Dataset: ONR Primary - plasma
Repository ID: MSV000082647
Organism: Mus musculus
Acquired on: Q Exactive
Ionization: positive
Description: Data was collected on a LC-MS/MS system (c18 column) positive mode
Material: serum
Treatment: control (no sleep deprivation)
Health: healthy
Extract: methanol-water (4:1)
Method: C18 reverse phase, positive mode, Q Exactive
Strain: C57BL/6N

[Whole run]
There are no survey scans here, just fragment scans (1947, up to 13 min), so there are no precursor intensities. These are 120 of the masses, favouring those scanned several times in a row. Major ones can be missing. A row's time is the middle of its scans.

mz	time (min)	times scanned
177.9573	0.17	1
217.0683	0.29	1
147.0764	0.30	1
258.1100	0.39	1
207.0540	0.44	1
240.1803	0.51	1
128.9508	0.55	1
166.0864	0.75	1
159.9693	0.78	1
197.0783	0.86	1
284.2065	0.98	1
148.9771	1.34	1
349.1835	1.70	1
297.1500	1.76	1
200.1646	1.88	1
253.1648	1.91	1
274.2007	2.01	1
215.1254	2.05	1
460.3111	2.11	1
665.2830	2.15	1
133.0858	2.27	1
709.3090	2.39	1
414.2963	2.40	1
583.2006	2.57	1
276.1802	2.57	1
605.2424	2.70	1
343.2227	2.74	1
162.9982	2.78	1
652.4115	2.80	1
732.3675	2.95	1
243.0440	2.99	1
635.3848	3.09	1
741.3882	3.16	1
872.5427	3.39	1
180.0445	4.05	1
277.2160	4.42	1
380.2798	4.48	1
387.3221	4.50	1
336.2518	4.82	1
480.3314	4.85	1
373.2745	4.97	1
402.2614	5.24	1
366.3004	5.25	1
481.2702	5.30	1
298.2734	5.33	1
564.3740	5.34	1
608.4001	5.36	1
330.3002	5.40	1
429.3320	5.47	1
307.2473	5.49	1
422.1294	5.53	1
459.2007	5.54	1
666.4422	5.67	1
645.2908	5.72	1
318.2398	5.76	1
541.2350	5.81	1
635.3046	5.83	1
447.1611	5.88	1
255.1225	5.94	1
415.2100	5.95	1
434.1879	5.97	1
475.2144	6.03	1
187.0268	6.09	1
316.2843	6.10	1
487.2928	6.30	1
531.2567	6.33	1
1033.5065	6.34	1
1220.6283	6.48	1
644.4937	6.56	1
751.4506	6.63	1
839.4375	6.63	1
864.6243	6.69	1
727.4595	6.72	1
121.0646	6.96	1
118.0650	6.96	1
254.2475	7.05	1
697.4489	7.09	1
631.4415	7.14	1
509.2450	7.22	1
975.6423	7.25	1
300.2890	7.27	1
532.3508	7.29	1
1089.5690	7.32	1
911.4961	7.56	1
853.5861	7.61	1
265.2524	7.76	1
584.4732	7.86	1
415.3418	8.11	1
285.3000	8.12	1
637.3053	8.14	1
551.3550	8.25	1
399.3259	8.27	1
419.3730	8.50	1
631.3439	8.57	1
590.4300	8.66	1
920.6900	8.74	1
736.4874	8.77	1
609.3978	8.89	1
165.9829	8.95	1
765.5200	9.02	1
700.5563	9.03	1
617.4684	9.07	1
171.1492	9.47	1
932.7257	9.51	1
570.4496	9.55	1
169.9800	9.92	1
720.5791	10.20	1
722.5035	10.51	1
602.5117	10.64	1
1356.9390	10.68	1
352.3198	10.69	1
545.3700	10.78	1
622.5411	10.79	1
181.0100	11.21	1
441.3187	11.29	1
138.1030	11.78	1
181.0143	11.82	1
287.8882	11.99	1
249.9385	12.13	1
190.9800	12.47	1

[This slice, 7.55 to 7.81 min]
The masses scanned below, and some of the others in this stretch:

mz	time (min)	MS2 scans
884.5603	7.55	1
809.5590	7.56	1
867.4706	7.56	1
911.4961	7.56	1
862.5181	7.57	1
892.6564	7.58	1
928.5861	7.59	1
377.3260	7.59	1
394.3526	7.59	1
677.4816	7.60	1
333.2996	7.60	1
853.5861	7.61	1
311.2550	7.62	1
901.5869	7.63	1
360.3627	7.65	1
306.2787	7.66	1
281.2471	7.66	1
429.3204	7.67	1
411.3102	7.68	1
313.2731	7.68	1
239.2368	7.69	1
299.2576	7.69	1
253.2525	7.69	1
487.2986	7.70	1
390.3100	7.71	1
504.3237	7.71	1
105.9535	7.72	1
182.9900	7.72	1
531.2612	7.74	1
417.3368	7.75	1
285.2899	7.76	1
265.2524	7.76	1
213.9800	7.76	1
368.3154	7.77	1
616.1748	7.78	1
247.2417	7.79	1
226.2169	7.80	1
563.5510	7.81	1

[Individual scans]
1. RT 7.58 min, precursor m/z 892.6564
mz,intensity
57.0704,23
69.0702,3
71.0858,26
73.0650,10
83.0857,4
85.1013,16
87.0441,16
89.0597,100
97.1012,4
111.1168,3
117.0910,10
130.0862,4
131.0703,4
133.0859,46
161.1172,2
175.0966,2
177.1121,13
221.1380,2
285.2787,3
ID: Likely formula C44H90O16 ([M+NH4]+, ion C44H94NO16+). Estimated probability 0.94. Likely class: Organooxygen compounds.
Annotated peaks:
- m/z 57.0704 C4H9+
- m/z 71.0858 C5H11+
- m/z 73.0650 C4H9O+
- m/z 85.1013 C6H13+
- m/z 87.0441 C4H7O2+
- m/z 89.0597 C4H9O2+
- m/z 117.0910 C6H13O2+
- m/z 177.1121 C8H17O4+

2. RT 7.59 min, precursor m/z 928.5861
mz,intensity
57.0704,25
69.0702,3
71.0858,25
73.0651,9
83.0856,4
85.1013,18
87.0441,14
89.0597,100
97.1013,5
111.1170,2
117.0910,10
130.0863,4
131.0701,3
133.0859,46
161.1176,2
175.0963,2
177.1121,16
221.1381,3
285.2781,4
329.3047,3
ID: Low-mass fragments fit 117.0910 C6H13O2+, 97.1013 C7H13+, 89.0597 C4H9O2+, 87.0441 C4H7O2+, 85.1013 C6H13+, 73.0651 C4H9O+, 71.0858 C5H11+, 57.0704 C4H9+. Possible markers: 89.0597 (polyethylene glycol unit).

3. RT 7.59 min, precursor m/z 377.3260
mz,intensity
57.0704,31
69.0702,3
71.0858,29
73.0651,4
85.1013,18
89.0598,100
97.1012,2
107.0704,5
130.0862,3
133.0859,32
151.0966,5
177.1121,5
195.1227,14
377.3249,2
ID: [M+H]+ of C21H44O5; a weak lead is 2-[2-[2-(2-tridecoxyethoxy)ethoxy]ethoxy]ethanol, CCCCCCCCCCCCCOCCOCCOCCOCCO or something close to it. Estimated probability 0.52. Likely class: Organooxygen compounds.
Annotated peaks:
- m/z 57.0704 C4H9+
- m/z 71.0858 C5H11+
- m/z 85.1013 C6H13+
- m/z 107.0704 C4H11O3+
- m/z 151.0966 C6H15O4+
- m/z 195.1227 C8H19O5+ (C13H26 lost)
- m/z 377.3249 C21H45O5+ precursor
Structure candidates for C21H44O5 [M+H]+, most likely first:
- 2-[2-[2-(2-tridecoxyethoxy)ethoxy]ethoxy]ethanol, CCCCCCCCCCCCCOCCOCCOCCOCCO: 35%
- not listed: 65%

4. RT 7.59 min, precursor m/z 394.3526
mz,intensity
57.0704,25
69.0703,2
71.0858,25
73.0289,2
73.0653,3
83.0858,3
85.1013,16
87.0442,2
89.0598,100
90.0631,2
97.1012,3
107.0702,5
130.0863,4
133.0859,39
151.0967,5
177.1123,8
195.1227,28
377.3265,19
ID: Comes out with scan 3, and together they fit one molecule, C21H44O5, as [M+H]+ there and [M+NH4]+ here. The ion is then C21H48NO5+.
Annotated peaks:
- m/z 57.0704 C4H9+
- m/z 71.0858 C5H11+
- m/z 85.1013 C6H13+
- m/z 107.0702 C4H11O3+
- m/z 151.0967 C6H15O4+
- m/z 195.1227 C8H19O5+ (C13H29N lost)
- m/z 377.3265 C21H45O5+ (NH3 lost)

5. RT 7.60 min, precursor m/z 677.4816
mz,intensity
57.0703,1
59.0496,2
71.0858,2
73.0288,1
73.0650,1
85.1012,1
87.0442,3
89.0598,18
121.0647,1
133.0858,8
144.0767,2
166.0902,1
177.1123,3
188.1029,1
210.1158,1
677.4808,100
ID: Likely formula C34H70O11 ([M+Na]+, ion C34H70NaO11+). This ion alone may not settle the call. Estimated probability 0.79.
Annotated peaks:
- m/z 57.0703 C4H9+
- m/z 59.0496 C3H7O+
- m/z 71.0858 C5H11+
- m/z 73.0650 C4H9O+
- m/z 85.1012 C6H13+
- m/z 87.0442 C4H7O2+
- m/z 89.0598 C4H9O2+
- m/z 121.0647 C8H9O+
- m/z 177.1123 C8H17O4+
- m/z 677.4808 C34H70NaO11+ precursor

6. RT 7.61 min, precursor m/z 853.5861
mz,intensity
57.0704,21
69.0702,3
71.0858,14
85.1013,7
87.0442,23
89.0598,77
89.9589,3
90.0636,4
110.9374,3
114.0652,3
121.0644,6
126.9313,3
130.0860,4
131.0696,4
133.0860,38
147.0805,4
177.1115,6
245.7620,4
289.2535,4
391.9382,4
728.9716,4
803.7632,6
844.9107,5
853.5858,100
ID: Likely formula C42H86O15 ([M+Na]+, ion C42H86NaO15+). Estimated probability 0.89. Likely class: Organooxygen compounds. This ion alone may not settle the call.
Annotated peaks:
- m/z 57.0704 C4H9+
- m/z 69.0702 C5H9+
- m/z 71.0858 C5H11+
- m/z 85.1013 C6H13+
- m/z 87.0442 C4H7O2+
- m/z 89.0598 C4H9O2+
- m/z 121.0644 C8H9O+
- m/z 131.0696 C6H11O3+
- m/z 147.0805 C10H11O+
- m/z 177.1115 C8H17O4+
- m/z 289.2535 C20H33O+
- m/z 853.5858 C42H86NaO15+ precursor

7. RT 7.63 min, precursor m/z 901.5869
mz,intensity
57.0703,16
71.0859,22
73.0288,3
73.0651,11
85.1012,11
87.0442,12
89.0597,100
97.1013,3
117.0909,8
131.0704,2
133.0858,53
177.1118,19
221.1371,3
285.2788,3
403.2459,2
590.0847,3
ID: Tentative composition C40H89N2O17S+. This ion alone may not settle the call. Estimated probability 0.83.
Annotated peaks:
- m/z 57.0703 C4H9+
- m/z 71.0859 C5H11+
- m/z 73.0651 C4H9O+
- m/z 85.1012 C6H13+
- m/z 87.0442 C4H7O2+
- m/z 89.0597 C4H9O2+
- m/z 117.0909 C6H13O2+
- m/z 177.1118 C8H17O4+

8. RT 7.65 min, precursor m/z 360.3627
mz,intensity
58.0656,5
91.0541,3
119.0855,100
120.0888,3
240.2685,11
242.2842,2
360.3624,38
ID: [M]+ of C25H46N; a weak lead is (4-ethylphenyl)methyl-dimethyl-tetradecylazanium, CCCCCCCCCCCCCC[N+](C)(C)Cc1ccc(CC)cc1 or something close to it. Estimated probability 0.62. Likely class: Benzene and substituted derivatives.
Annotated peaks:
- m/z 58.0656 C3H8N+
- m/z 119.0855 C9H11+
- m/z 240.2685 C16H34N+ (C9H12 lost)
- m/z 360.3624 C25H46N+ precursor

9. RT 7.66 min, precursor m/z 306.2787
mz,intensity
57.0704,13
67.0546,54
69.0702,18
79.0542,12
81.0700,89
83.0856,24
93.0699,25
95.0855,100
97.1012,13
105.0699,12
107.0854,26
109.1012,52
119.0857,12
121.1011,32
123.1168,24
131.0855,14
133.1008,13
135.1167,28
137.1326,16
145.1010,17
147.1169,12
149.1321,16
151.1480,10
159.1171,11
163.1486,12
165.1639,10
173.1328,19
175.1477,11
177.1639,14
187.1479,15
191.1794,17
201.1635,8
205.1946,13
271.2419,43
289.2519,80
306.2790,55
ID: Composition C20H36NO+; not identified further. Estimated probability 0.99.
Annotated peaks:
- m/z 57.0704 C4H9+
- m/z 67.0546 C5H7+
- m/z 69.0702 C5H9+
- m/z 79.0542 C6H7+
- m/z 81.0700 C6H9+
- m/z 83.0856 C6H11+
- m/z 93.0699 C7H9+
- m/z 95.0855 C7H11+
- m/z 97.1012 C7H13+
- m/z 105.0699 C8H9+
- m/z 107.0854 C8H11+ (C12H25NO lost)
- m/z 109.1012 C8H13+ (C12H23NO lost)
- m/z 119.0857 C9H11+ (C11H25NO lost)
- m/z 121.1011 C9H13+ (C11H23NO lost)
- m/z 123.1168 C9H15+ (C11H21NO lost)
- m/z 131.0855 C10H11+
- m/z 135.1167 C10H15+ (C10H21NO lost)
- m/z 137.1326 C10H17+ (C10H19NO lost)
- m/z 145.1010 C11H13+
- m/z 147.1169 C11H15+ (C9H21NO lost)
- m/z 149.1321 C11H17+ (C9H19NO lost)
- m/z 151.1480 C11H19+ (C9H17NO lost)
- m/z 159.1171 C12H15+
- m/z 163.1486 C12H19+ (C8H17NO lost)
- m/z 165.1639 C12H21+ (C8H15NO lost)
- m/z 175.1477 C13H19+ (C7H17NO lost)
- m/z 177.1639 C13H21+ (C7H15NO lost)
- m/z 191.1794 C14H23+ (C6H13NO lost)
- m/z 205.1946 C15H25+ (C5H11NO lost)
- m/z 271.2419 C20H31+ (H2O + NH3 lost)
- m/z 289.2519 C20H33O+ (NH3 lost)
- m/z 306.2790 C20H36NO+ precursor

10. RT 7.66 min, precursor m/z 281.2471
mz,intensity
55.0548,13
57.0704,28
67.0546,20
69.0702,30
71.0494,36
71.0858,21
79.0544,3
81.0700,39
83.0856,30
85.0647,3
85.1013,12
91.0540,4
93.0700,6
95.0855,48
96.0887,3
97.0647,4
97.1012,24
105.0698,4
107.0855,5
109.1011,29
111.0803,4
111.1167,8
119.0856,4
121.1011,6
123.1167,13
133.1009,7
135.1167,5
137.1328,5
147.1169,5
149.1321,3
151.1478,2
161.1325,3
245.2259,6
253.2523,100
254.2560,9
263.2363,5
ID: Composition C18H33O2+; not identified further. Estimated probability 1.00.
Annotated peaks:
- m/z 55.0548 C4H7+
- m/z 57.0704 C4H9+
- m/z 67.0546 C5H7+
- m/z 69.0702 C5H9+
- m/z 71.0494 C4H7O+
- m/z 71.0858 C5H11+
- m/z 81.0700 C6H9+
- m/z 83.0856 C6H11+ (C12H22O2 lost)
- m/z 85.1013 C6H13+ (C12H20O2 lost)
- m/z 93.0700 C7H9+ (C11H24O2 lost)
- m/z 95.0855 C7H11+ (C11H22O2 lost)
- m/z 97.1012 C7H13+ (C11H20O2 lost)
- m/z 107.0855 C8H11+ (C10H22O2 lost)
- m/z 109.1011 C8H13+ (C10H20O2 lost)
- m/z 111.1167 C8H15+ (C10H18O2 lost)
- m/z 121.1011 C9H13+ (C9H20O2 lost)
- m/z 123.1167 C9H15+ (C9H18O2 lost)
- m/z 135.1167 C10H15+ (C8H18O2 lost)
- m/z 137.1328 C10H17+ (C8H16O2 lost)
- m/z 147.1169 C11H15+
- m/z 245.2259 C18H29+ (2 H2O lost)
- m/z 253.2523 C17H33O+ (CO lost)
- m/z 263.2363 C18H31O+ (H2O lost)

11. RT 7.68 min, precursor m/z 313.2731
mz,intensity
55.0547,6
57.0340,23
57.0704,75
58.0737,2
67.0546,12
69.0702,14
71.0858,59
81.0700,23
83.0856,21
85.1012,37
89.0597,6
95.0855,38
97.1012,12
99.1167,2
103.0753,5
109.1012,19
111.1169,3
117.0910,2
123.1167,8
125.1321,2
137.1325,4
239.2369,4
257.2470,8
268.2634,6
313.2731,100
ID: Composition C19H37O3+; not identified further. Estimated probability 1.00. Likely class: Glycerolipids.
Annotated peaks:
- m/z 55.0547 C4H7+
- m/z 57.0340 C3H5O+
- m/z 57.0704 C4H9+
- m/z 67.0546 C5H7+
- m/z 69.0702 C5H9+
- m/z 71.0858 C5H11+
- m/z 81.0700 C6H9+
- m/z 83.0856 C6H11+
- m/z 85.1012 C6H13+
- m/z 95.0855 C7H11+
- m/z 97.1012 C7H13+
- m/z 103.0753 C5H11O2+
- m/z 109.1012 C8H13+
- m/z 123.1167 C9H15+ (C10H22O3 lost)
- m/z 137.1325 C10H17+ (C9H20O3 lost)
- m/z 239.2369 C16H31O+ (C3H6O2 lost)
- m/z 257.2470 C16H33O2+ (C3H4O lost)
- m/z 313.2731 C19H37O3+ precursor

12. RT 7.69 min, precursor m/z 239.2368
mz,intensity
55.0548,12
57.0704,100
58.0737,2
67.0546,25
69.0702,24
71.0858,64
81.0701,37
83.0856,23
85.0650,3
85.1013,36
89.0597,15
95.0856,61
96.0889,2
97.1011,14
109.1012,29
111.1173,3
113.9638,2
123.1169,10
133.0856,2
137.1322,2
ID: Composition C16H31O+; not identified further. Estimated probability 1.00. Likely class: Fatty Acyls.
Annotated peaks:
- m/z 55.0548 C4H7+ (C12H24O lost)
- m/z 57.0704 C4H9+ (C12H22O lost)
- m/z 67.0546 C5H7+ (C11H24O lost)
- m/z 69.0702 C5H9+ (C11H22O lost)
- m/z 71.0858 C5H11+ (C11H20O lost)
- m/z 81.0701 C6H9+ (C10H22O lost)
- m/z 83.0856 C6H11+ (C10H20O lost)
- m/z 85.1013 C6H13+ (C10H18O lost)
- m/z 95.0856 C7H11+ (C9H20O lost)
- m/z 97.1011 C7H13+ (C9H18O lost)
- m/z 109.1012 C8H13+ (C8H18O lost)
- m/z 123.1169 C9H15+ (C7H16O lost)

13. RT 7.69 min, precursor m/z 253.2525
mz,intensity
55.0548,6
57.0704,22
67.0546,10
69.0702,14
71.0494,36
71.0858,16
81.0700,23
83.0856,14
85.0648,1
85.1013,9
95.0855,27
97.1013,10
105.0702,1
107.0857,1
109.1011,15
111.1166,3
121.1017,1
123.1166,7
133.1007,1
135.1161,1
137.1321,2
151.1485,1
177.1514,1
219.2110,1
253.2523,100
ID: Composition C17H33O+; not identified further. Estimated probability 1.00.
Annotated peaks:
- m/z 55.0548 C4H7+ (C13H26O lost)
- m/z 57.0704 C4H9+ (C13H24O lost)
- m/z 67.0546 C5H7+ (C12H26O lost)
- m/z 69.0702 C5H9+ (C12H24O lost)
- m/z 71.0494 C4H7O+ (C13H26 lost)
- m/z 71.0858 C5H11+ (C12H22O lost)
- m/z 81.0700 C6H9+ (C11H24O lost)
- m/z 83.0856 C6H11+ (C11H22O lost)
- m/z 85.1013 C6H13+ (C11H20O lost)
- m/z 95.0855 C7H11+ (C10H22O lost)
- m/z 97.1013 C7H13+ (C10H20O lost)
- m/z 109.1011 C8H13+ (C9H20O lost)
- m/z 111.1166 C8H15+ (C9H18O lost)
- m/z 123.1166 C9H15+ (C8H18O lost)
- m/z 137.1321 C10H17+ (C7H16O lost)
- m/z 253.2523 C17H33O+ precursor

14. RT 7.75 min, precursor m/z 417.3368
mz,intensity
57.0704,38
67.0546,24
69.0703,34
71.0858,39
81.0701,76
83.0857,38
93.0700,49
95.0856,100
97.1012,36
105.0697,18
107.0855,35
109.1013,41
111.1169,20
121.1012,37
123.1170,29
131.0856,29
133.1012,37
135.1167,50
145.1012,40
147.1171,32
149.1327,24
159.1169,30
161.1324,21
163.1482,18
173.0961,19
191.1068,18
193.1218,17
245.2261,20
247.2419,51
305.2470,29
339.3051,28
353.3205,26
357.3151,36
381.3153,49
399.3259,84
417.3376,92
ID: Level 3: related to the [M+H-H2O]+ ion of cholestan-6-oxo-3,5-diol (LMST01010126), CC(C)CCCC(C)C1CCC2C3CC(=O)C4(O)CC(O)CCC4(C)C3CCC12C, with +O (+15.9949 Da). Ion formula C27H45O3+. Most simply an extra oxygen (hydroxylated or oxidized form), position undetermined. The scaffold is a hypothesis.
Annotated peaks:
- m/z 57.0704 C4H9+
- m/z 67.0546 C5H7+
- m/z 69.0703 C5H9+
- m/z 71.0858 C5H11+
- m/z 81.0701 C6H9+
- m/z 83.0857 C6H11+
- m/z 93.0700 C7H9+
- m/z 95.0856 C7H11+
- m/z 97.1012 C7H13+
- m/z 105.0697 C8H9+
- m/z 107.0855 C8H11+
- m/z 109.1013 C8H13+
- m/z 111.1169 C8H15+
- m/z 121.1012 C9H13+
- m/z 123.1170 C9H15+
- m/z 131.0856 C10H11+
- m/z 135.1167 C10H15+
- m/z 145.1012 C11H13+
- m/z 147.1171 C11H15+
- m/z 149.1327 C11H17+
- m/z 159.1169 C12H15+
- m/z 161.1324 C12H17+
- m/z 163.1482 C12H19+
- m/z 173.0961 C12H13O+
- m/z 191.1068 C12H15O2+
- m/z 381.3153 C27H41O+ (2 H2O lost)
- m/z 399.3259 C27H43O2+ (H2O lost)
- m/z 417.3376 C27H45O3+ precursor

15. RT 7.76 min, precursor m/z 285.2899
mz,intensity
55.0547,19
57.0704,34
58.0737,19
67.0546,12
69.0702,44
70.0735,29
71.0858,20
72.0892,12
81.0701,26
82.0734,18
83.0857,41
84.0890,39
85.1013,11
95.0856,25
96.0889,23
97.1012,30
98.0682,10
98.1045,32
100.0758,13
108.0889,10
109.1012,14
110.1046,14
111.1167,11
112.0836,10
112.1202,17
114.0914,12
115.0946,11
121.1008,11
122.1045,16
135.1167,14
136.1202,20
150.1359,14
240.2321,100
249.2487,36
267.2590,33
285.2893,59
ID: Composition C17H37N2O+; not identified further. Estimated probability 0.96.
Annotated peaks:
- m/z 55.0547 C4H7+
- m/z 57.0704 C4H9+
- m/z 67.0546 C5H7+
- m/z 69.0702 C5H9+
- m/z 71.0858 C5H11+
- m/z 81.0701 C6H9+
- m/z 83.0857 C6H11+
- m/z 85.1013 C6H13+
- m/z 95.0856 C7H11+
- m/z 97.1012 C7H13+ (C10H24N2O lost)
- m/z 100.0758 C5H10NO+ (C12H27N lost)
- m/z 109.1012 C8H13+
- m/z 111.1167 C8H15+ (C9H22N2O lost)
- m/z 114.0914 C6H12NO+ (C11H25N lost)
- m/z 121.1008 C9H13+
- m/z 135.1167 C10H15+
- m/z 240.2321 C15H30NO+ (C2H7N lost)
- m/z 285.2893 C17H37N2O+ precursor

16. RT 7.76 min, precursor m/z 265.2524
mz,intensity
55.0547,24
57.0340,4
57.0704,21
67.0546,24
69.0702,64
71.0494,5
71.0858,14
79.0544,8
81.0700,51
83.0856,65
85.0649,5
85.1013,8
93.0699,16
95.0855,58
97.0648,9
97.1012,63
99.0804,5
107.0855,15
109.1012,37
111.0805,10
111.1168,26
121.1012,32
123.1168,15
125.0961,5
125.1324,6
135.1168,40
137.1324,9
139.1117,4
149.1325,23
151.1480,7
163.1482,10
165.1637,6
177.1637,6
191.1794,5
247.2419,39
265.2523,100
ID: Composition C18H33O+; not identified further. Estimated probability 1.00. Likely class: Fatty Acyls.
Annotated peaks:
- m/z 55.0547 C4H7+
- m/z 57.0340 C3H5O+
- m/z 57.0704 C4H9+
- m/z 67.0546 C5H7+ (C13H26O lost)
- m/z 69.0702 C5H9+ (C13H24O lost)
- m/z 71.0494 C4H7O+ (C14H26 lost)
- m/z 71.0858 C5H11+ (C13H22O lost)
- m/z 79.0544 C6H7+ (C12H26O lost)
- m/z 81.0700 C6H9+ (C12H24O lost)
- m/z 83.0856 C6H11+ (C12H22O lost)
- m/z 85.0649 C5H9O+ (C13H24 lost)
- m/z 85.1013 C6H13+ (C12H20O lost)
- m/z 93.0699 C7H9+ (C11H24O lost)
- m/z 95.0855 C7H11+ (C11H22O lost)
- m/z 97.0648 C6H9O+ (C12H24 lost)
- m/z 97.1012 C7H13+ (C11H20O lost)
- m/z 99.0804 C6H11O+ (C12H22 lost)
- m/z 107.0855 C8H11+ (C10H22O lost)
- m/z 109.1012 C8H13+ (C10H20O lost)
- m/z 111.0805 C7H11O+ (C11H22 lost)
- m/z 111.1168 C8H15+ (C10H18O lost)
- m/z 121.1012 C9H13+ (C9H20O lost)
- m/z 123.1168 C9H15+ (C9H18O lost)
- m/z 125.0961 C8H13O+ (C10H20 lost)
- m/z 125.1324 C9H17+ (C9H16O lost)
- m/z 135.1168 C10H15+ (C8H18O lost)
- m/z 137.1324 C10H17+ (C8H16O lost)
- m/z 139.1117 C9H15O+ (C9H18 lost)
- m/z 149.1325 C11H17+ (C7H16O lost)
- m/z 151.1480 C11H19+ (C7H14O lost)
- m/z 163.1482 C12H19+ (C6H14O lost)
- m/z 165.1637 C12H21+ (C6H12O lost)
- m/z 177.1637 C13H21+ (C5H12O lost)
- m/z 191.1794 C14H23+ (C4H10O lost)
- m/z 247.2419 C18H31+ (H2O lost)
- m/z 265.2523 C18H33O+ precursor

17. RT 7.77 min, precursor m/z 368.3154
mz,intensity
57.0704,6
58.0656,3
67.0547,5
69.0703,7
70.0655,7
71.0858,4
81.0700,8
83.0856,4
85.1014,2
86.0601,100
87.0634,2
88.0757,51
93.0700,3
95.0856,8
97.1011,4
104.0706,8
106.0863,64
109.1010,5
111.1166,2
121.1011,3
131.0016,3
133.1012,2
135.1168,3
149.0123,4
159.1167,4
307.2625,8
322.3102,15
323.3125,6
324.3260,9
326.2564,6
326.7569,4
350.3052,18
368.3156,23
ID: Likely formula C22H41NO3 ([M+H]+, ion C22H42NO3+). Estimated probability 0.84.
Annotated peaks:
- m/z 57.0704 C4H9+
- m/z 67.0547 C5H7+
- m/z 69.0703 C5H9+
- m/z 70.0655 C4H8N+
- m/z 71.0858 C5H11+
- m/z 81.0700 C6H9+
- m/z 83.0856 C6H11+
- m/z 86.0601 C4H8NO+
- m/z 88.0757 C4H10NO+
- m/z 95.0856 C7H11+
- m/z 104.0706 C4H10NO2+
- m/z 106.0863 C4H12NO2+
- m/z 109.1010 C8H13+
- m/z 307.2625 C20H35O2+ (C2H7NO lost)
- m/z 322.3102 C21H40NO+ (CH2O2 lost)
- m/z 324.3260 C21H42NO+ (CO2 lost)
- m/z 350.3052 C22H40NO2+ (H2O lost)
- m/z 368.3156 C22H42NO3+ precursor

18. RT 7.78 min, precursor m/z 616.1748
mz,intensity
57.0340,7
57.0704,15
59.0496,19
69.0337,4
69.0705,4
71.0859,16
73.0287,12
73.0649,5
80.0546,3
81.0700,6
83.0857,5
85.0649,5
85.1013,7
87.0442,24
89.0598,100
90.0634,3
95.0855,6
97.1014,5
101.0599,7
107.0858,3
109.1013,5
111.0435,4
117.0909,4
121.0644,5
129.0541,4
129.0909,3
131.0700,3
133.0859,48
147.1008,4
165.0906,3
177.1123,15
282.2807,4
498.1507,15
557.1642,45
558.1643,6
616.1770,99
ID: Low-mass fragments fit 109.1013 C8H13+, 101.0599 C5H9O2+, 97.1014 C7H13+, 95.0855 C7H11+, 89.0598 C4H9O2+, 87.0442 C4H7O2+, 85.1013 C6H13+, 85.0649 C5H9O+, 81.0700 C6H9+, 73.0649 C4H9O+, 73.0287 C3H5O2+, 71.0859 C5H11+, 59.0496 C3H7O+, 57.0704 C4H9+, 57.0340 C3H5O+. Possible markers: 89.0598 (polyethylene glycol unit).

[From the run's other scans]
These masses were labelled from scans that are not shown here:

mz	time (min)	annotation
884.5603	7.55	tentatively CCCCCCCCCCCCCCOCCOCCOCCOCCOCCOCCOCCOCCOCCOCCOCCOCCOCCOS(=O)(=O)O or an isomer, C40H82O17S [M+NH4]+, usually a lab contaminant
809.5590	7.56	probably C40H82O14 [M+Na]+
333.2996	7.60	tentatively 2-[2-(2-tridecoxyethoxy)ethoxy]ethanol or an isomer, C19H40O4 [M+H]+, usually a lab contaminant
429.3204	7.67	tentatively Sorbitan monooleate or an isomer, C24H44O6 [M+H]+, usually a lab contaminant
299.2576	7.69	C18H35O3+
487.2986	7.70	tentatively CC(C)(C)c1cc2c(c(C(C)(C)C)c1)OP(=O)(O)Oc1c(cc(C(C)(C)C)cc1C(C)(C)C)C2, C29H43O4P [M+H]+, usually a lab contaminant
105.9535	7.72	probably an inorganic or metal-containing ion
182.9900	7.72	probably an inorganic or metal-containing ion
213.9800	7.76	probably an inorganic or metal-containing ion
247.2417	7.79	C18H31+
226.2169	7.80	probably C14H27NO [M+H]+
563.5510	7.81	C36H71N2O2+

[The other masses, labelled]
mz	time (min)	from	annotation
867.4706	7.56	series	probably an ethoxylated polymer, in a series with steps of C2H4O
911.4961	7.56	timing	probably [M+2Na-H]+ of the molecule that gives 884.5603 (C40H82O17S), usually a lab contaminant
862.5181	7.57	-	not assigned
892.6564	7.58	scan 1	probably C44H90O16 [M+NH4]+, in a PEG-type series, so probably a contaminant
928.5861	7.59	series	probably an ethoxylated polymer, in a series with steps of C2H4O
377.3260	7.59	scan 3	tentatively 2-[2-[2-(2-tridecoxyethoxy)ethoxy]ethoxy]ethanol or an isomer, C21H44O5 [M+H]+, usually a lab contaminant
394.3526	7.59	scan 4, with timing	probably [M+NH4]+ of the molecule that gives 377.3260 (C21H44O5), usually a lab contaminant
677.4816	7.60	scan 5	probably C34H70O11 [M+Na]+
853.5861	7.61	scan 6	probably C42H86O15 [M+Na]+
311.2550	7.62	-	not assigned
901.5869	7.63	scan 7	tentatively C40H89N2O17S+
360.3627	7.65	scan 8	tentatively (4-ethylphenyl)methyl-dimethyl-tetradecylazanium or an isomer, C25H46N [M]+, usually a lab contaminant
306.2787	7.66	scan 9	C20H36NO+
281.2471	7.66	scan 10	C18H33O2+
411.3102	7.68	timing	probably [M+H-H2O]+ of the molecule that gives 429.3204 (tentatively Sorbitan monooleate or an isomer), usually a lab contaminant
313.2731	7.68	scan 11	C19H37O3+
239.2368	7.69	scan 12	C16H31O+
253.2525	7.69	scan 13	C17H33O+
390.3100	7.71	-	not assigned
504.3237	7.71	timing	probably [M+NH4]+ of the molecule that gives 487.2986 (C29H43O4P), usually a lab contaminant
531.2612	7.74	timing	probably [M+2Na-H]+ of the molecule that gives 487.2986 (C29H43O4P), usually a lab contaminant
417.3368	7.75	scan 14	C27H45O3+
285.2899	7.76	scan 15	C17H37N2O+
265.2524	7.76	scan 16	C18H33O+
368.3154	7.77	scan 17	probably C22H41NO3 [M+H]+
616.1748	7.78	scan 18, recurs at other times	not assigned (perhaps background, or a peak's tail)

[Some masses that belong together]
- At 7.55 min, 2 masses probably come from one molecule, tentatively CCCCCCCCCCCCCCOCCOCCOCCOCCOCCOCCOCCOCCOCCOCCOCCOCCOCCOS(=O)(=O)O or an isomer (C40H82O17S), usually a lab contaminant: 884.5603 [M+NH4]+ and 911.4961 [M+2Na-H]+.
- At 7.59 min, 2 masses probably come from one molecule, tentatively 2-[2-[2-(2-tridecoxyethoxy)ethoxy]ethoxy]ethanol or an isomer (C21H44O5), usually a lab contaminant: 377.3260 [M+H]+ and 394.3526 [M+NH4]+.
- At 7.67 min, 2 masses probably come from one molecule, tentatively Sorbitan monooleate or an isomer (C24H44O6), usually a lab contaminant: 429.3204 [M+H]+ and 411.3102 [M+H-H2O]+.
- At 7.70 min, 3 masses probably come from one molecule, tentatively CC(C)(C)c1cc2c(c(C(C)(C)C)c1)OP(=O)(O)Oc1c(cc(C(C)(C)C)cc1C(C)(C)C)C2 (C29H43O4P), usually a lab contaminant: 487.2986 [M+H]+, 504.3237 [M+NH4]+ and 531.2612 [M+2Na-H]+.